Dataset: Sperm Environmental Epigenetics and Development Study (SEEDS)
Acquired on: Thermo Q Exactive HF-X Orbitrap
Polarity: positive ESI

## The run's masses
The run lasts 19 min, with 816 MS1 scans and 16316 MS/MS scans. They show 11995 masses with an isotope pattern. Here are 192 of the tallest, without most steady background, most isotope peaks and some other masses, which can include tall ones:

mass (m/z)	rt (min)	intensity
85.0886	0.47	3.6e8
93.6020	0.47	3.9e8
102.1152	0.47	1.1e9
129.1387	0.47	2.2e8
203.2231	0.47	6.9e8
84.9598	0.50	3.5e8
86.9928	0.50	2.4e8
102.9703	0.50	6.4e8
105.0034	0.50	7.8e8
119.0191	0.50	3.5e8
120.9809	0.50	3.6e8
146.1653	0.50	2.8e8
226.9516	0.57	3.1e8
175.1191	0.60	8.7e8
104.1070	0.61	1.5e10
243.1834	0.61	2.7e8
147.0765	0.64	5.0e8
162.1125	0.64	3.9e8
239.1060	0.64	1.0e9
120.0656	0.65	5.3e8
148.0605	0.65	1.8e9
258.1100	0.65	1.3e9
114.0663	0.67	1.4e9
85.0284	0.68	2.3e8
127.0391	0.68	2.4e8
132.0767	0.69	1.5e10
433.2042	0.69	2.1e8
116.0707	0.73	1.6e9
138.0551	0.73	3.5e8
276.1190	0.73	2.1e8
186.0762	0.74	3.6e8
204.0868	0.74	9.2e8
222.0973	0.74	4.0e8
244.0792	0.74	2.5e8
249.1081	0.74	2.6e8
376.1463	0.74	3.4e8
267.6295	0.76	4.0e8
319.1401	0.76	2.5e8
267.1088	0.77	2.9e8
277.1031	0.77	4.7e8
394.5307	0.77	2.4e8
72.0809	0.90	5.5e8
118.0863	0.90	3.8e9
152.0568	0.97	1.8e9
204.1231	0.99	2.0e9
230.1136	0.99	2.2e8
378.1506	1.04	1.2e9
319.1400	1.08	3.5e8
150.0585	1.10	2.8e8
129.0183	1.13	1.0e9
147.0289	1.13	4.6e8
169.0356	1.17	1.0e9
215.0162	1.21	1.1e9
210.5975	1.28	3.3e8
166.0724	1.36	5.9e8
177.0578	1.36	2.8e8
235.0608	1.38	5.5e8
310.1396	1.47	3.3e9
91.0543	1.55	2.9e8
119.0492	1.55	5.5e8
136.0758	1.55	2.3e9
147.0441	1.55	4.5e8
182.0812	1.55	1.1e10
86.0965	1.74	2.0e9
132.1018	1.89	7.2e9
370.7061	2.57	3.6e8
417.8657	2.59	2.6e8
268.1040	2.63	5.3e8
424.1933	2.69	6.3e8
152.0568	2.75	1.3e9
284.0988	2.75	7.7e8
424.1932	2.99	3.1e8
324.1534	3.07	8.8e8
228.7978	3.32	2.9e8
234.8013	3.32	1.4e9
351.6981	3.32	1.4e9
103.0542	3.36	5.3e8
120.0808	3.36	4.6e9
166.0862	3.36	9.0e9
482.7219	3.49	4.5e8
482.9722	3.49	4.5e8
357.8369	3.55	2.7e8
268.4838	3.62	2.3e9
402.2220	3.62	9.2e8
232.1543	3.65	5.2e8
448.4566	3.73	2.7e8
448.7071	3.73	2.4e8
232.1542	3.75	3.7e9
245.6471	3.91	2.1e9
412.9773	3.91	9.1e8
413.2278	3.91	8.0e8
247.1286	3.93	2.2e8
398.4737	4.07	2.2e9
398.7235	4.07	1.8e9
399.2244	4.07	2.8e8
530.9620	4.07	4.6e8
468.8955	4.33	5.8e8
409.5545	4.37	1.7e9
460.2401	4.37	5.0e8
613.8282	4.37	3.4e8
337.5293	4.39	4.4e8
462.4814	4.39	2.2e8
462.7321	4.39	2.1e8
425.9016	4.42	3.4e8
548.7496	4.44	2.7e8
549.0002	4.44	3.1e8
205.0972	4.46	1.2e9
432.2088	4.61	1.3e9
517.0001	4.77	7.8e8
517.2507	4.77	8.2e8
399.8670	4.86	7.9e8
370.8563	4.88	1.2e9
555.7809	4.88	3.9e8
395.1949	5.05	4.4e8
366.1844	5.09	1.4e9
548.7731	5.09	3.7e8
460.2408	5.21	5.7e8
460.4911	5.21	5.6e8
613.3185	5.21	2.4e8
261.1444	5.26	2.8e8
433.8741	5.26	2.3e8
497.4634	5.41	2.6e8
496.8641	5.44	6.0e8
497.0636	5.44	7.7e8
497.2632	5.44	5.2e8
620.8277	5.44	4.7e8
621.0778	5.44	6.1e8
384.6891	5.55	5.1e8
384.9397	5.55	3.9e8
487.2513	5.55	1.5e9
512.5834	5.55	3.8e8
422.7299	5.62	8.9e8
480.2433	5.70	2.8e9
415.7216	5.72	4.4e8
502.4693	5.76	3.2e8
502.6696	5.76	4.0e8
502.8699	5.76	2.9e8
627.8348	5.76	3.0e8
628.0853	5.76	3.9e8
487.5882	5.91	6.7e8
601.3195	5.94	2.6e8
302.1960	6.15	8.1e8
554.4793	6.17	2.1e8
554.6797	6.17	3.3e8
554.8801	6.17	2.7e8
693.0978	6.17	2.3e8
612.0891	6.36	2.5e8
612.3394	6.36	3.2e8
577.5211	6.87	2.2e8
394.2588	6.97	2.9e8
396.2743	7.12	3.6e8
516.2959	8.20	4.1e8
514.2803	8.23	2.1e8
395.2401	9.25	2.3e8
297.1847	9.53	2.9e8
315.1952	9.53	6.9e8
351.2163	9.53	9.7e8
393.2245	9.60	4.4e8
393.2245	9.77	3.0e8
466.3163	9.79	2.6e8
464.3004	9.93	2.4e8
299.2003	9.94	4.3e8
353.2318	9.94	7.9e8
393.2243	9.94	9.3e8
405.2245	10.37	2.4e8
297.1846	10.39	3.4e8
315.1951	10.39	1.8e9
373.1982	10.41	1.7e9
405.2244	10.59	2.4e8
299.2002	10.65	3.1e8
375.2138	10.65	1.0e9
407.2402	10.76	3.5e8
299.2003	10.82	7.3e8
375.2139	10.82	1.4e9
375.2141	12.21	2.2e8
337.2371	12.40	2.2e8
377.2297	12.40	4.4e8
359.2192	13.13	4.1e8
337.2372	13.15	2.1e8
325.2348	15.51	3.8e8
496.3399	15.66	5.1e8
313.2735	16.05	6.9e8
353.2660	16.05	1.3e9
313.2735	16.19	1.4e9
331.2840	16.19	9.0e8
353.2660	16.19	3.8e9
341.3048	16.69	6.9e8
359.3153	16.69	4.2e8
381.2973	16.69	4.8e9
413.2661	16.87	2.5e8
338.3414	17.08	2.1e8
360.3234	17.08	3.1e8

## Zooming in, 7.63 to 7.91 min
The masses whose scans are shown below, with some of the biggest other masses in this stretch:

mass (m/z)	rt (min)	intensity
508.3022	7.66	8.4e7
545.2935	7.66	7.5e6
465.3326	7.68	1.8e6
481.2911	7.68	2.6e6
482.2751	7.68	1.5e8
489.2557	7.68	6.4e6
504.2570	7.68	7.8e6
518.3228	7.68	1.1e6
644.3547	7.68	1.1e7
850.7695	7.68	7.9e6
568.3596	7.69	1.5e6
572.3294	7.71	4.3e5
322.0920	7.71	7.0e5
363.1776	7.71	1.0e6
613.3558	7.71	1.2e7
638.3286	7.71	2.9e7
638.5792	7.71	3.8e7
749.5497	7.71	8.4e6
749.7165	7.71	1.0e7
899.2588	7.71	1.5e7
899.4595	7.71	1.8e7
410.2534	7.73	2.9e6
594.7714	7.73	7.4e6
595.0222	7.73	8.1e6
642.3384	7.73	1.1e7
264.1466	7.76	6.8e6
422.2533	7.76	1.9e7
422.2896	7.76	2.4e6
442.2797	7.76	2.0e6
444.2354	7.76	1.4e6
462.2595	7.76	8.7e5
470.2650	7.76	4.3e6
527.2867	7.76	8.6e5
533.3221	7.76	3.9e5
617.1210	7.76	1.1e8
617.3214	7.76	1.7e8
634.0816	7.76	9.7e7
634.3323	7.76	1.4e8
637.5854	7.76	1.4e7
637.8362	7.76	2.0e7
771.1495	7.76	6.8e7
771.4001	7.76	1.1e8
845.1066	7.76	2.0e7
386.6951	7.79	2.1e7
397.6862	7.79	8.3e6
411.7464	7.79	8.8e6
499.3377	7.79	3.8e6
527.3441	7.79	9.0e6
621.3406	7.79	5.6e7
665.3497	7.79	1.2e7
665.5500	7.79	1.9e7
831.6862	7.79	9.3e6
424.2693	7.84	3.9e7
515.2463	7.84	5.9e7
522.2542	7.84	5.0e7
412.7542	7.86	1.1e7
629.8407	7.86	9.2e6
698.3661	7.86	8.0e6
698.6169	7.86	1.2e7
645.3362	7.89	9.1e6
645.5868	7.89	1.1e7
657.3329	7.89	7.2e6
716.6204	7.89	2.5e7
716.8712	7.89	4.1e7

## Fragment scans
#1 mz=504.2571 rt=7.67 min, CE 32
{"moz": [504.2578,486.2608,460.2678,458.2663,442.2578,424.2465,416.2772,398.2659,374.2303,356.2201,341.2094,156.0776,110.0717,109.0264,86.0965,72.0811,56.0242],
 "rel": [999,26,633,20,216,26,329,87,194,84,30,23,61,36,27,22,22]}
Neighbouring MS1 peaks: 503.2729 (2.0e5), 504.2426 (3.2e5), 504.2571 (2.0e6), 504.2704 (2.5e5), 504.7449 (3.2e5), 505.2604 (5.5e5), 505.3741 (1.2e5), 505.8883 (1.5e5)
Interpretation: Ion C25H39NNaO8+, likely [M+Na]+ of C25H39NO8; structure open. Another ion of the same compound would help confirm this. Estimated probability 0.78.
Fragment ions:
86.0965 C5H12N+
109.0264 C4H6NaO2+
341.2094 C20H30NaO3+
356.2201 C20H31NNaO3+
374.2303 C20H33NNaO4+
398.2659 C23H37NNaO3+
416.2772 C23H39NNaO4+ (C2O4 lost)
424.2465 C24H35NNaO4+ (CH4O4 lost)
442.2578 C24H37NNaO5+ (CH2O3 lost)
460.2678 C24H39NNaO6+ (CO2 lost)
504.2578 precursor

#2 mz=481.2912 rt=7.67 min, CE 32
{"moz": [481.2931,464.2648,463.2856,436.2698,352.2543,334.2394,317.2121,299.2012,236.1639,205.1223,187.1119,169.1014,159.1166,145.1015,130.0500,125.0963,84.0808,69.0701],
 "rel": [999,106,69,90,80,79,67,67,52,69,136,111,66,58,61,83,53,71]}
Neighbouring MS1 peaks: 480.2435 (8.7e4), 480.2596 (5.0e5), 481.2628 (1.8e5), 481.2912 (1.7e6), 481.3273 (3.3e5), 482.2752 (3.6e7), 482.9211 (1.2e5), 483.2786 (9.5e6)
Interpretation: Composition C25H41N2O7+; not identified further. Estimated probability 0.90.
Fragment ions:
69.0701 C5H9+
84.0808 C5H10N+
125.0963 C8H13O+
130.0500 C5H8NO3+
145.1015 C11H13+
159.1166 C12H15+
169.1014 C13H13+
187.1119 C13H15O+
205.1223 C13H17O2+
236.1639 C14H22NO2+
299.2012 C20H27O2+
317.2121 C20H29O3+
334.2394 C23H30N2+•
436.2698 C24H38NO6+ (CH3NO lost)
464.2648 C25H38NO7+ (NH3 lost)
481.2931 precursor

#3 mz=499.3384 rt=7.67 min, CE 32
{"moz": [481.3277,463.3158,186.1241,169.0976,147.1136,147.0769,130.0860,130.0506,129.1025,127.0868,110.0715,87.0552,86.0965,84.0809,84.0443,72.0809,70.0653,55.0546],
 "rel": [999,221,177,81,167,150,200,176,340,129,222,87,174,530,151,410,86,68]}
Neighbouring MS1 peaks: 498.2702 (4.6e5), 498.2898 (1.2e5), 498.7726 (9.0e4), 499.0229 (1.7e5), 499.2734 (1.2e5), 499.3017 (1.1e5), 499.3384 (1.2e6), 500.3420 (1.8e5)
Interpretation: Ion C26H47N2O7+, likely [M+H]+ of C26H46N2O7; structure open. Estimated probability 0.80.
Fragment ions:
55.0546 C4H7+
70.0653 C4H8N+
72.0809 C4H10N+
84.0443 C4H6NO+
84.0809 C5H10N+
86.0965 C5H12N+
87.0552 C3H7N2O+
127.0868 C6H11N2O+
129.1025 C6H13N2O+
130.0506 C5H8NO3+
130.0860 C6H12NO2+
147.0769 C5H11N2O3+
147.1136 C6H15N2O2+
169.0976 C8H13N2O2+
463.3158 C26H43N2O5+ (2 H2O lost)
481.3277 C26H45N2O6+ (H2O lost)

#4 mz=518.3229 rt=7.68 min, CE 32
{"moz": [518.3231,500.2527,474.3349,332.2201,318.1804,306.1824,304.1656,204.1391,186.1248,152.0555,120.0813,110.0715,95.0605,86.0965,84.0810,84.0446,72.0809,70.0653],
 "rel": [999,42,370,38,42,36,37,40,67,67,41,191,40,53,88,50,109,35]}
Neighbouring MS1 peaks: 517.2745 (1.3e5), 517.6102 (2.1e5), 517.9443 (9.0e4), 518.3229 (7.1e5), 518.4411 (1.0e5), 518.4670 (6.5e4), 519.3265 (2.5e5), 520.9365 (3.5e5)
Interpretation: Neutral losses: CO2 to 474.3349. Low-mass fragments fit 120.0813 C8H10N+, 110.0715 C5H8N3+, 95.0605 C5H7N2+, 86.0965 C5H12N+, 84.0810 C5H10N+, 84.0446 C4H6NO+, 72.0809 C4H10N+, 70.0653 C4H8N+. Commonly read as 110.0715 (histidine immonium), 84.0810 (lysine or pipecolate immonium), though other structures fit. Formula candidates: C28H44N3O6+, score 0.44. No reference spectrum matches.

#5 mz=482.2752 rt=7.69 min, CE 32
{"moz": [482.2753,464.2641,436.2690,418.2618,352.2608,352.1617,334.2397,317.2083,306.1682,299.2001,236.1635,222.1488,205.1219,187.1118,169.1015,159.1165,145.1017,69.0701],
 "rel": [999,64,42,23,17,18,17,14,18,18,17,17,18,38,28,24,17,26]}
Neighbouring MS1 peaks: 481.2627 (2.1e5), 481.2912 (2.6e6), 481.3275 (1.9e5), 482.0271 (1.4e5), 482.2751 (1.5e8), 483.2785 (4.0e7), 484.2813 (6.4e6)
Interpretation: Comes out with scan 1, and together they fit one molecule, C25H39NO8, as [M+Na]+ there and [M+H]+ here. That would make the ion C25H40NO8+.
Fragment ions:
69.0701 C5H9+
145.1017 C11H13+
159.1165 C12H15+
169.1015 C13H13+
187.1118 C13H15O+
205.1219 C13H17O2+
222.1488 C13H20NO2+
299.2001 C20H27O2+
352.2608 C21H36O4+•
436.2690 C24H38NO6+ (CH2O2 lost)
464.2641 C25H38NO7+ (H2O lost)
482.2753 precursor

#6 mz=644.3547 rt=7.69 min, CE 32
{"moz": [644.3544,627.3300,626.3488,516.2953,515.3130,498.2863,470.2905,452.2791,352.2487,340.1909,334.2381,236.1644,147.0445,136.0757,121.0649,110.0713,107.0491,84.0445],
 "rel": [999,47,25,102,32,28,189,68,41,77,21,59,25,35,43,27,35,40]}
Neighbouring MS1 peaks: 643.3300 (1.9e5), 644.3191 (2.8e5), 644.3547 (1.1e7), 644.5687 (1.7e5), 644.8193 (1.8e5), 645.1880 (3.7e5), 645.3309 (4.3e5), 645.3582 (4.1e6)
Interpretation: Ion C34H50N3O9+, likely [M+H]+ of C34H49N3O9; structure open. Estimated probability 0.76.
Fragment ions:
84.0445 C4H6NO+
107.0491 C7H7O+
110.0713 C5H8N3+
121.0649 C8H9O+
136.0757 C8H10NO+
147.0445 C9H7O2+
236.1644 C14H22NO2+
334.2381 C20H32NO3+
340.1909 C21H26NO3+
352.2487 C20H34NO4+
452.2791 C28H38NO4+
470.2905 C28H40NO5+
498.2863 C29H40NO6+
515.3130 C29H43N2O6+
516.2953 C29H42NO7+
627.3300 C34H47N2O9+ (NH3 lost)
644.3544 precursor

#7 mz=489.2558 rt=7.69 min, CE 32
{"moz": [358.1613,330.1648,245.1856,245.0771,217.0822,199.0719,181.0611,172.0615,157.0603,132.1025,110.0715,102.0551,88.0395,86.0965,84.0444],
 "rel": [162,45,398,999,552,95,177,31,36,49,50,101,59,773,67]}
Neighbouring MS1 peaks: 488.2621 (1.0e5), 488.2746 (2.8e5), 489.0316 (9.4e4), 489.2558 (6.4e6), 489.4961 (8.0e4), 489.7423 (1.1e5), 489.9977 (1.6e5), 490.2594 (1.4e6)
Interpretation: Ion C21H37N4O9+, likely [M+H]+ of C21H36N4O9; structure open. Estimated probability 1.00. Class: Polypeptides.
Fragment ions:
84.0444 C4H6NO+
86.0965 C5H12N+
88.0395 C3H6NO2+
102.0551 C4H8NO2+
110.0715 C5H8N3+
132.1025 C6H14NO2+
181.0611 C8H9N2O3+
199.0719 C8H11N2O4+
217.0822 C8H13N2O5+
245.0771 C9H13N2O6+
245.1856 C12H25N2O3+
358.1613 C15H24N3O7+

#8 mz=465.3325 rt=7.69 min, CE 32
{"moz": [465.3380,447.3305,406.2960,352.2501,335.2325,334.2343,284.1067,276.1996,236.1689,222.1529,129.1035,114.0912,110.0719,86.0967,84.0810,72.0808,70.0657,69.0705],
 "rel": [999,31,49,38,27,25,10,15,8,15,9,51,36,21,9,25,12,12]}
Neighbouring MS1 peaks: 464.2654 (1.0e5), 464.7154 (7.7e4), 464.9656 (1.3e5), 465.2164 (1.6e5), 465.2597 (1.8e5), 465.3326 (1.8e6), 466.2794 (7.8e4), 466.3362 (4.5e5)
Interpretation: Low-mass fragments fit 114.0912 C6H12NO+, 86.0967 C5H12N+, 84.0810 C5H10N+, 72.0808 C4H10N+, 70.0657 C4H8N+, 69.0705 C5H9+. Commonly read as 86.0967 (leucine or isoleucine immonium), 84.0810 (lysine or pipecolate immonium), 70.0657 (proline immonium), though other structures fit. Formula candidates: C26H45N2O5+, score 0.47. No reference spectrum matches.

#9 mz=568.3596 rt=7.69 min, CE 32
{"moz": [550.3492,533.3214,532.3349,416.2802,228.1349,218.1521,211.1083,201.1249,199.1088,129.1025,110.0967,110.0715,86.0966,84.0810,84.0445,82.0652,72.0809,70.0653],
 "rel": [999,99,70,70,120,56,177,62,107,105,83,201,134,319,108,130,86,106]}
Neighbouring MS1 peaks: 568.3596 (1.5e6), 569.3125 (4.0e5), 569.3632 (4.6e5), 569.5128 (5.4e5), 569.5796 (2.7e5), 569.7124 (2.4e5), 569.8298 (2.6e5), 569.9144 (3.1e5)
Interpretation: Neutral losses: H2O to 550.3492. Low-mass fragments fit 129.1025 C6H13N2O+, 110.0967 C7H12N+, 110.0715 C5H8N3+, 86.0966 C5H12N+, 84.0810 C5H10N+, 84.0445 C4H6NO+, 82.0652 C5H8N+, 72.0809 C4H10N+, 70.0653 C4H8N+. Commonly read as 110.0715 (histidine immonium), 84.0810 (lysine or pipecolate immonium), though other structures fit. No formula scored well. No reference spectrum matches.

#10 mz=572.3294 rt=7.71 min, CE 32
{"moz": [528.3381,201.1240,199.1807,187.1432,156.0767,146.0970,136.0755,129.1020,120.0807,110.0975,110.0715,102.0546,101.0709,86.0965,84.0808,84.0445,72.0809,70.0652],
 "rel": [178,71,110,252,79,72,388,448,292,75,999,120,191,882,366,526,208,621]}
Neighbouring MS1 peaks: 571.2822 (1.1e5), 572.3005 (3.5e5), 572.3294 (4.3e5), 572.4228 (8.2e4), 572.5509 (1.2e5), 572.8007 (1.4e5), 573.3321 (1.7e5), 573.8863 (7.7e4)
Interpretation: Low-mass fragments fit 156.0767 C6H10N3O2+, 146.0970 C10H12N+, 136.0755 C8H10NO+, 129.1020 C6H13N2O+, 120.0807 C8H10N+, 110.0715 C5H8N3+, 102.0546 C4H8NO2+, 101.0709 C4H9N2O+, 86.0965 C5H12N+, 84.0808 C5H10N+, 84.0445 C4H6NO+, 72.0809 C4H10N+, 70.0652 C4H8N+. Commonly read as 136.0755 (tyrosine immonium), 120.0807 (phenylalanine immonium), 110.0715 (histidine immonium), though other structures fit. No formula scored well. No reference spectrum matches. The spectrum may be mixed.

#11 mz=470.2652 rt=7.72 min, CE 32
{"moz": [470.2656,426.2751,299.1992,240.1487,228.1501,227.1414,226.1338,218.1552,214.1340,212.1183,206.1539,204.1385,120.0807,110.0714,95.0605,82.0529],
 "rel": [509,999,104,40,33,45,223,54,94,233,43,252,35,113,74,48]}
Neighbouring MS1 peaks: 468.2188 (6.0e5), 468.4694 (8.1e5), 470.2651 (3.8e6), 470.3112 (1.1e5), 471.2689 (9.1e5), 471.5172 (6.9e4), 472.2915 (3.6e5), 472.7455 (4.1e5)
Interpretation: Ion formula probably C26H36N3O5+. Estimated probability 0.82.
Fragment ions:
95.0605 C5H7N2+
110.0714 C5H8N3+
204.1385 C13H18NO+
206.1539 C13H20NO+
212.1183 C13H14N3+
214.1340 C13H16N3+
226.1338 C14H16N3+
299.1992 C18H25N3O+•
426.2751 C25H36N3O3+ (CO2 lost)
470.2656 precursor

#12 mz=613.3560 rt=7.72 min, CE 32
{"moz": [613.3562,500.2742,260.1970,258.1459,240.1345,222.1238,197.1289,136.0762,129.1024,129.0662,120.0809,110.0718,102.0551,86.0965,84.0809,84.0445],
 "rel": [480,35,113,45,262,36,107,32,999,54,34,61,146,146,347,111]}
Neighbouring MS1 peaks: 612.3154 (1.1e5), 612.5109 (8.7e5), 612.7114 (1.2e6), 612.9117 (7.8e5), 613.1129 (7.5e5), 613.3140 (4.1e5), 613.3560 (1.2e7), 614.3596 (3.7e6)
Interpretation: Ion C28H49N6O9+, likely [M+H]+ of C28H48N6O9; structure open. Estimated probability 0.78.
Fragment ions:
84.0445 C4H6NO+
84.0809 C5H10N+
86.0965 C5H12N+
102.0551 C4H8NO2+
110.0718 C5H8N3+
129.0662 C5H9N2O2+
129.1024 C6H13N2O+
197.1289 C10H17N2O2+
240.1345 C11H18N3O3+
258.1459 C11H20N3O4+
260.1970 C12H26N3O3+
613.3562 precursor

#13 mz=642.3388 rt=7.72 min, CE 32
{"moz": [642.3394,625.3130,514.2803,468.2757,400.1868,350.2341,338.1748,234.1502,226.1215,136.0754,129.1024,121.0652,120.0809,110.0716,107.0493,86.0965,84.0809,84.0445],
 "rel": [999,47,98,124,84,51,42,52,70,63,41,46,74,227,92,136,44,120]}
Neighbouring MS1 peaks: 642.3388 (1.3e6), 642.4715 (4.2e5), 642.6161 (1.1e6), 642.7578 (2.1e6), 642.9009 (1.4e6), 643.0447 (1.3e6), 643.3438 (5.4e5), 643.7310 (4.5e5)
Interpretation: Formula candidates: C34H48N3O9+, score 0.80. The first would be C34H47N3O9 as [M+H]+. Assuming C34H48N3O9+: fragments: 625.3130 C34H45N2O9+, 514.2803 C29H40NO7+, 468.2757 C28H38NO5+, 400.1868 C21H26N3O5+, 350.2341 C20H32NO4+, 338.1748 C21H24NO3+, 136.0754 C8H10NO+, 129.1024 C6H13N2O+, 121.0652 C8H9O+, 120.0809 C8H10N+, 110.0716 C5H8N3+, 107.0493 C7H7O+, 86.0965 C5H12N+, 84.0809 C5H10N+, 84.0445 C4H6NO+. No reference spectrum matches. The spectrum may be mixed.

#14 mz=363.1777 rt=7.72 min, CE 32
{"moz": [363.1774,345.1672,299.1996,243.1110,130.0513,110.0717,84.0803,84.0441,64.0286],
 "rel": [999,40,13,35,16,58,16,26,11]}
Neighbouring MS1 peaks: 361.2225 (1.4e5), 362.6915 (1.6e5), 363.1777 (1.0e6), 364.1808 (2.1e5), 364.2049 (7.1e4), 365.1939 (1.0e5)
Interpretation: Neutral losses: H2O to 345.1672. Formula candidates: C16H23N6O4+, score 0.75. The first would be C16H22N6O4 as [M+H]+. Assuming C16H23N6O4+: assigned product ions: 345.1672 C16H21N6O3+, 110.0717 C5H8N3+, 84.0803 C5H10N+, 84.0441 C4H6NO+. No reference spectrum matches.

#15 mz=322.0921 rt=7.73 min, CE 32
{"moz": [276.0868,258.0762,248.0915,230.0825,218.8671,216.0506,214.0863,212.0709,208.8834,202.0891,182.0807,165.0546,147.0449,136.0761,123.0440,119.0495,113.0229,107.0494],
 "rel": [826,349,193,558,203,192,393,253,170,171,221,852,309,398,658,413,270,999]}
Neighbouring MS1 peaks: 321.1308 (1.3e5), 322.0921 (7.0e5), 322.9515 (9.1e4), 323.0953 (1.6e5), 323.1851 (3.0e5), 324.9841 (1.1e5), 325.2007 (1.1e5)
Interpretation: Ion C15H16NO7+, likely [M+H]+ of C15H15NO7; structure open. Estimated probability 0.89. Class: Carboxylic acids and derivatives.
Fragment ions:
107.0494 C7H7O+
113.0229 C5H5O3+
119.0495 C8H7O+
123.0440 C7H7O2+
136.0761 C8H10NO+
147.0449 C9H7O2+
165.0546 C9H9O3+
182.0807 C9H12NO3+
212.0709 C13H10NO2+
214.0863 C13H12NO2+
216.0506 C8H10NO6+
248.0915 C13H14NO4+ (C2H2O3 lost)
258.0762 C14H12NO4+ (CH2O2 + H2O lost)
276.0868 C14H14NO5+ (CH2O2 lost)

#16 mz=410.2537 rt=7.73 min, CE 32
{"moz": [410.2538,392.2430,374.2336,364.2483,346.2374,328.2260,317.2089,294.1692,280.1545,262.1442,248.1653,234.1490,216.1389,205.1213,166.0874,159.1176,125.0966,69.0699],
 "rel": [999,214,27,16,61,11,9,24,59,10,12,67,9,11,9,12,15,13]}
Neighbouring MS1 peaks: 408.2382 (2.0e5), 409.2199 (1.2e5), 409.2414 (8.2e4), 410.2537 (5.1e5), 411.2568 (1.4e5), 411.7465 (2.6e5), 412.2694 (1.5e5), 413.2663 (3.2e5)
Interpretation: Composition C22H36NO6+; not identified further. Estimated probability 1.00.
Fragment ions:
69.0699 C5H9+
125.0966 C8H13O+
159.1176 C12H15+
166.0874 C9H12NO2+
216.1389 C14H18NO+
234.1490 C14H20NO2+
248.1653 C15H22NO2+
262.1442 C15H20NO3+
280.1545 C15H22NO4+
294.1692 C16H24NO4+
346.2374 C21H32NO3+ (CH2O2 + H2O lost)
364.2483 C21H34NO4+ (CH2O2 lost)
374.2336 C22H32NO4+ (2 H2O lost)
392.2430 C22H34NO5+ (H2O lost)
410.2538 precursor

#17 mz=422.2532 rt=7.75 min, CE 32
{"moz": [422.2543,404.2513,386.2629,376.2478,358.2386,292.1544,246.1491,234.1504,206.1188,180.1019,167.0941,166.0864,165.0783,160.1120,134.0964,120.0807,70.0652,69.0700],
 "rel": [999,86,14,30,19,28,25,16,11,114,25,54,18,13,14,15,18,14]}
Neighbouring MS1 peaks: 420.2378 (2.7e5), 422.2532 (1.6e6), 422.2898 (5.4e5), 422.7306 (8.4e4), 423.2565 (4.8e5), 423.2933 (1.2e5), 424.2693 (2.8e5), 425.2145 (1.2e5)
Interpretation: Ion formula probably C23H36NO6+. Estimated probability 0.59.
Fragment ions:
69.0700 C5H9+
70.0652 C4H8N+
120.0807 C8H10N+
134.0964 C9H12N+
160.1120 C11H14N+
165.0783 C9H11NO2+•
166.0864 C9H12NO2+
167.0941 C9H13NO2+•
180.1019 C10H14NO2+
246.1491 C15H20NO2+
292.1544 C16H22NO4+
358.2386 C22H32NO3+ (CH2O2 + H2O lost)
376.2478 C22H34NO4+ (CH2O2 lost)
422.2543 precursor

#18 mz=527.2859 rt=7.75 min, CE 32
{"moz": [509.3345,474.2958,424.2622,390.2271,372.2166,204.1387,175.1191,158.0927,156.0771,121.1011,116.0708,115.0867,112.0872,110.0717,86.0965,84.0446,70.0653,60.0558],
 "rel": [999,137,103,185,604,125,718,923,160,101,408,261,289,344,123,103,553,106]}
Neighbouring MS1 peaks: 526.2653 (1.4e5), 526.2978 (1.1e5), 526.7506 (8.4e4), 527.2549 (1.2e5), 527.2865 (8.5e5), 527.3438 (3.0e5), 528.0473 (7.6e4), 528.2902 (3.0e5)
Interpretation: Low-mass fragments fit 158.0927 C6H12N3O2+, 156.0771 C6H10N3O2+, 121.1011 C9H13+, 116.0708 C5H10NO2+, 115.0867 C5H11N2O+, 112.0872 C5H10N3+, 110.0717 C5H8N3+, 86.0965 C5H12N+, 84.0446 C4H6NO+, 70.0653 C4H8N+. Commonly read as 110.0717 (histidine immonium), 70.0653 (proline immonium), though other structures fit. No formula scored well. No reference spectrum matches.

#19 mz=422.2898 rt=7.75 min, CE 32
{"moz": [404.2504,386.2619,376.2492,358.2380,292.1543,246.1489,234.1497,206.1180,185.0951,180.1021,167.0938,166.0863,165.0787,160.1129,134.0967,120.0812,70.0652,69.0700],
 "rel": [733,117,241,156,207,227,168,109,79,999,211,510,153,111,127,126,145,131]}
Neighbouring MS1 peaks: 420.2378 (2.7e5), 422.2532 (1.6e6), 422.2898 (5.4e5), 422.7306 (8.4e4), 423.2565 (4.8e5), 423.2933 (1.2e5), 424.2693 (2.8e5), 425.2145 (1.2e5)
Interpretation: Ion formula probably C24H40NO5+. A better scan would help confirm this. Estimated probability 0.86. The spectrum may be mixed.
Fragment ions:
69.0700 C5H9+
70.0652 C4H8N+
120.0812 C8H10N+
134.0967 C9H12N+
160.1129 C11H14N+
165.0787 C9H11NO2+•
166.0863 C9H12NO2+
167.0938 C9H13NO2+•
180.1021 C10H14NO2+
206.1180 C12H16NO2+
234.1497 C14H20NO2+
246.1489 C15H20NO2+
292.1543 C16H22NO4+
358.2380 C22H32NO3+
376.2492 C22H34NO4+ (C2H6O lost)

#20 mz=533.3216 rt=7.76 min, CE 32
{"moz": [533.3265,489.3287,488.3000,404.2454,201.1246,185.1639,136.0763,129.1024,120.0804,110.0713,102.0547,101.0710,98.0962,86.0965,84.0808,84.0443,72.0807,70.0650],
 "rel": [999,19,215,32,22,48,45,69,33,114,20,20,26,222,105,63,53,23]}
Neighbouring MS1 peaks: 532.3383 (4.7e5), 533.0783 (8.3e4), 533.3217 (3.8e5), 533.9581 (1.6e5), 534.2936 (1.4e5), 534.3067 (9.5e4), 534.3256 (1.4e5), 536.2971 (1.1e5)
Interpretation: Neutral losses: CH3NO to 488.3000. Low-mass fragments fit 136.0763 C8H10NO+, 129.1024 C6H13N2O+, 120.0804 C8H10N+, 110.0713 C5H8N3+, 102.0547 C4H8NO2+, 101.0710 C4H9N2O+, 98.0962 C6H12N+, 86.0965 C5H12N+, 84.0808 C5H10N+, 84.0443 C4H6NO+, 72.0807 C4H10N+, 70.0650 C4H8N+. Commonly read as 136.0763 (tyrosine immonium), 110.0713 (histidine immonium), 86.0965 (leucine or isoleucine immonium), though other structures fit. No formula scored well. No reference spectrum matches.

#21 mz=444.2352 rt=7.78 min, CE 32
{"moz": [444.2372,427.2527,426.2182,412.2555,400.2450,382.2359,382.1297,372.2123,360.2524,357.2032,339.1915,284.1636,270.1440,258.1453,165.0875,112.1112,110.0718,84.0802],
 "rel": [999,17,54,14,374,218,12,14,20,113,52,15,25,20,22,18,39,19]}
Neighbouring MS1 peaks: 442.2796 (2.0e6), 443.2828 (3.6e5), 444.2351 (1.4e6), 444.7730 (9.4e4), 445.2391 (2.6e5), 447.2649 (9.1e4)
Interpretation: Neutral losses: CO2 to 400.2450. Low-mass fragments fit 110.0718 C5H8N3+. No formula scored well. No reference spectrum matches.

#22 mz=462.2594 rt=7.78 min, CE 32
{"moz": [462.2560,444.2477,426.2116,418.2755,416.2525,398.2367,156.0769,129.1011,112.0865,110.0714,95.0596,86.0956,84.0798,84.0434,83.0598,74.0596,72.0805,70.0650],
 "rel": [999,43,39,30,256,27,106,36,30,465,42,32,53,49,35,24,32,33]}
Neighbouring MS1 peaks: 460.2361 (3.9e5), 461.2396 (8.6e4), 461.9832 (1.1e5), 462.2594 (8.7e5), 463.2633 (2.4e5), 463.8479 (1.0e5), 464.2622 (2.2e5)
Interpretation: Low-mass fragments fit 156.0769 C6H10N3O2+, 112.0865 C5H10N3+, 110.0714 C5H8N3+, 74.0596 C3H8NO+, 72.0805 C4H10N+, 70.0650 C4H8N+. Commonly read as 110.0714 (histidine immonium), though other structures fit. No formula scored well. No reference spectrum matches.

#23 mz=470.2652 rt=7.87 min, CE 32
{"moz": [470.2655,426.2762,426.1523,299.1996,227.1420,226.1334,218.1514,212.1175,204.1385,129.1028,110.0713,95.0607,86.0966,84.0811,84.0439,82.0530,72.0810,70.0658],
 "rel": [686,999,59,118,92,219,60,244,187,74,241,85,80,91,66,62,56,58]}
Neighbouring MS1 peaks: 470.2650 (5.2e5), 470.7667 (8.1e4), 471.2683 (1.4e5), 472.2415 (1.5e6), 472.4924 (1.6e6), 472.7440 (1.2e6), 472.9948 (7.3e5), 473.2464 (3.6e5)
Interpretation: Ion formula probably C26H36N3O5+. Estimated probability 0.82.
Fragment ions:
70.0658 C4H8N+
72.0810 C4H10N+
84.0439 C4H6NO+
84.0811 C5H10N+
86.0966 C5H12N+
95.0607 C5H7N2+
110.0713 C5H8N3+
129.1028 C6H13N2O+
204.1385 C13H18NO+
212.1175 C13H14N3+
226.1334 C14H16N3+
299.1996 C18H25N3O+•
426.2762 C25H36N3O3+ (CO2 lost)
470.2655 precursor

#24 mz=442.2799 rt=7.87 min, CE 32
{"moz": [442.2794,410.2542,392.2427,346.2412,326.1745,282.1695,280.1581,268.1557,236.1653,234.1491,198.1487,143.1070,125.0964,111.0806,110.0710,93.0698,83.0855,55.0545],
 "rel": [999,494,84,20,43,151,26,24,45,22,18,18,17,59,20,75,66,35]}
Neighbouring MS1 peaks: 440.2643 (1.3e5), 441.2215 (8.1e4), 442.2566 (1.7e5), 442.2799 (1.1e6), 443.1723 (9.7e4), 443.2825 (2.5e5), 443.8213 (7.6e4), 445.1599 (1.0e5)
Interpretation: Ion formula probably C23H40NO7+. Estimated probability 0.65.
Fragment ions:
55.0545 C4H7+
83.0855 C6H11+
93.0698 C7H9+
111.0806 C7H11O+
234.1491 C14H20NO2+
236.1653 C14H22NO2+
282.1695 C15H24NO4+
326.1745 C20H24NO3+
392.2427 C22H34NO5+
410.2542 C22H36NO6+ (CH4O lost)
442.2794 precursor

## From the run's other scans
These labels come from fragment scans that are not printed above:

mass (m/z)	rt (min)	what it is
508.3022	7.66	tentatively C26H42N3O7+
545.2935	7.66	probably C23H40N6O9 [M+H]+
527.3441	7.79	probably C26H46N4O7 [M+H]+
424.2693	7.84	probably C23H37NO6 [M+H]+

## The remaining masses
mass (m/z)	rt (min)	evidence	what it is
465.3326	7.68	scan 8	unassigned
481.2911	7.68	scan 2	C25H41N2O7+
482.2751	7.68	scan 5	probably C25H39NO8 [M+H]+
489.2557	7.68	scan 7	probably C21H36N4O9 [M+H]+
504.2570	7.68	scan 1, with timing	probably [M+Na]+ of the molecule that gives 482.2751 (C25H39NO8)
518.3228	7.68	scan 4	unassigned
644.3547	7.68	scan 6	probably C34H49N3O9 [M+H]+
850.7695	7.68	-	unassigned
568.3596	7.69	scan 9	unassigned
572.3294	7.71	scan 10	unassigned
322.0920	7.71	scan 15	probably C15H15NO7 [M+H]+
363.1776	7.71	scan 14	unassigned
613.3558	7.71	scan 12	probably C28H48N6O9 [M+H]+
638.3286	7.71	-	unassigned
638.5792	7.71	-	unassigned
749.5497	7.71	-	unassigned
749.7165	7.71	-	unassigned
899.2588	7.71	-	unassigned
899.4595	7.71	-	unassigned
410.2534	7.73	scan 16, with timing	C22H36NO6+, probably an in-source fragment of the molecule that gives 442.2797 (tentatively C23H40NO7+)
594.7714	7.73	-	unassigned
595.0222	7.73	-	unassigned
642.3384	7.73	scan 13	unassigned
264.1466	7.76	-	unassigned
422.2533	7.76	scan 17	tentatively C23H36NO6+
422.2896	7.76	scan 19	tentatively C24H40NO5+ (the spectrum may be mixed)
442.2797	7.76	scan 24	tentatively C23H40NO7+
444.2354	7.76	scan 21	unassigned
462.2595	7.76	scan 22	unassigned
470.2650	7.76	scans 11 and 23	tentatively C26H36N3O5+
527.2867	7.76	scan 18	unassigned
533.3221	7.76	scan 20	unassigned
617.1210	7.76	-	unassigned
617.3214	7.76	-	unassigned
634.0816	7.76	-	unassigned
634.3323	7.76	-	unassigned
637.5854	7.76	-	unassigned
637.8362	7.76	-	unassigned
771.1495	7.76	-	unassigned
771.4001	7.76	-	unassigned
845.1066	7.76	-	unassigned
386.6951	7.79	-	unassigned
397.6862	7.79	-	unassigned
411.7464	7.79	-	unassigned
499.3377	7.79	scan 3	probably C26H46N2O7 [M+H]+
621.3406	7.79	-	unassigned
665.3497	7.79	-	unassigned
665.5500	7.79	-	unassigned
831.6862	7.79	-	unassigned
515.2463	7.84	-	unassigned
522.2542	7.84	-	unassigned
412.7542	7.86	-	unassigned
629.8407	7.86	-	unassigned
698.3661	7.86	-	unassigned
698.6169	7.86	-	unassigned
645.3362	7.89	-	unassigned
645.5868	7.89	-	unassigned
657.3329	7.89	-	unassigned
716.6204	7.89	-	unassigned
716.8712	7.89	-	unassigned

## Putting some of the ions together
- At 7.68 min, 2 masses probably come from one molecule, C25H39NO8: 482.2751 [M+H]+ and 504.2570 [M+Na]+.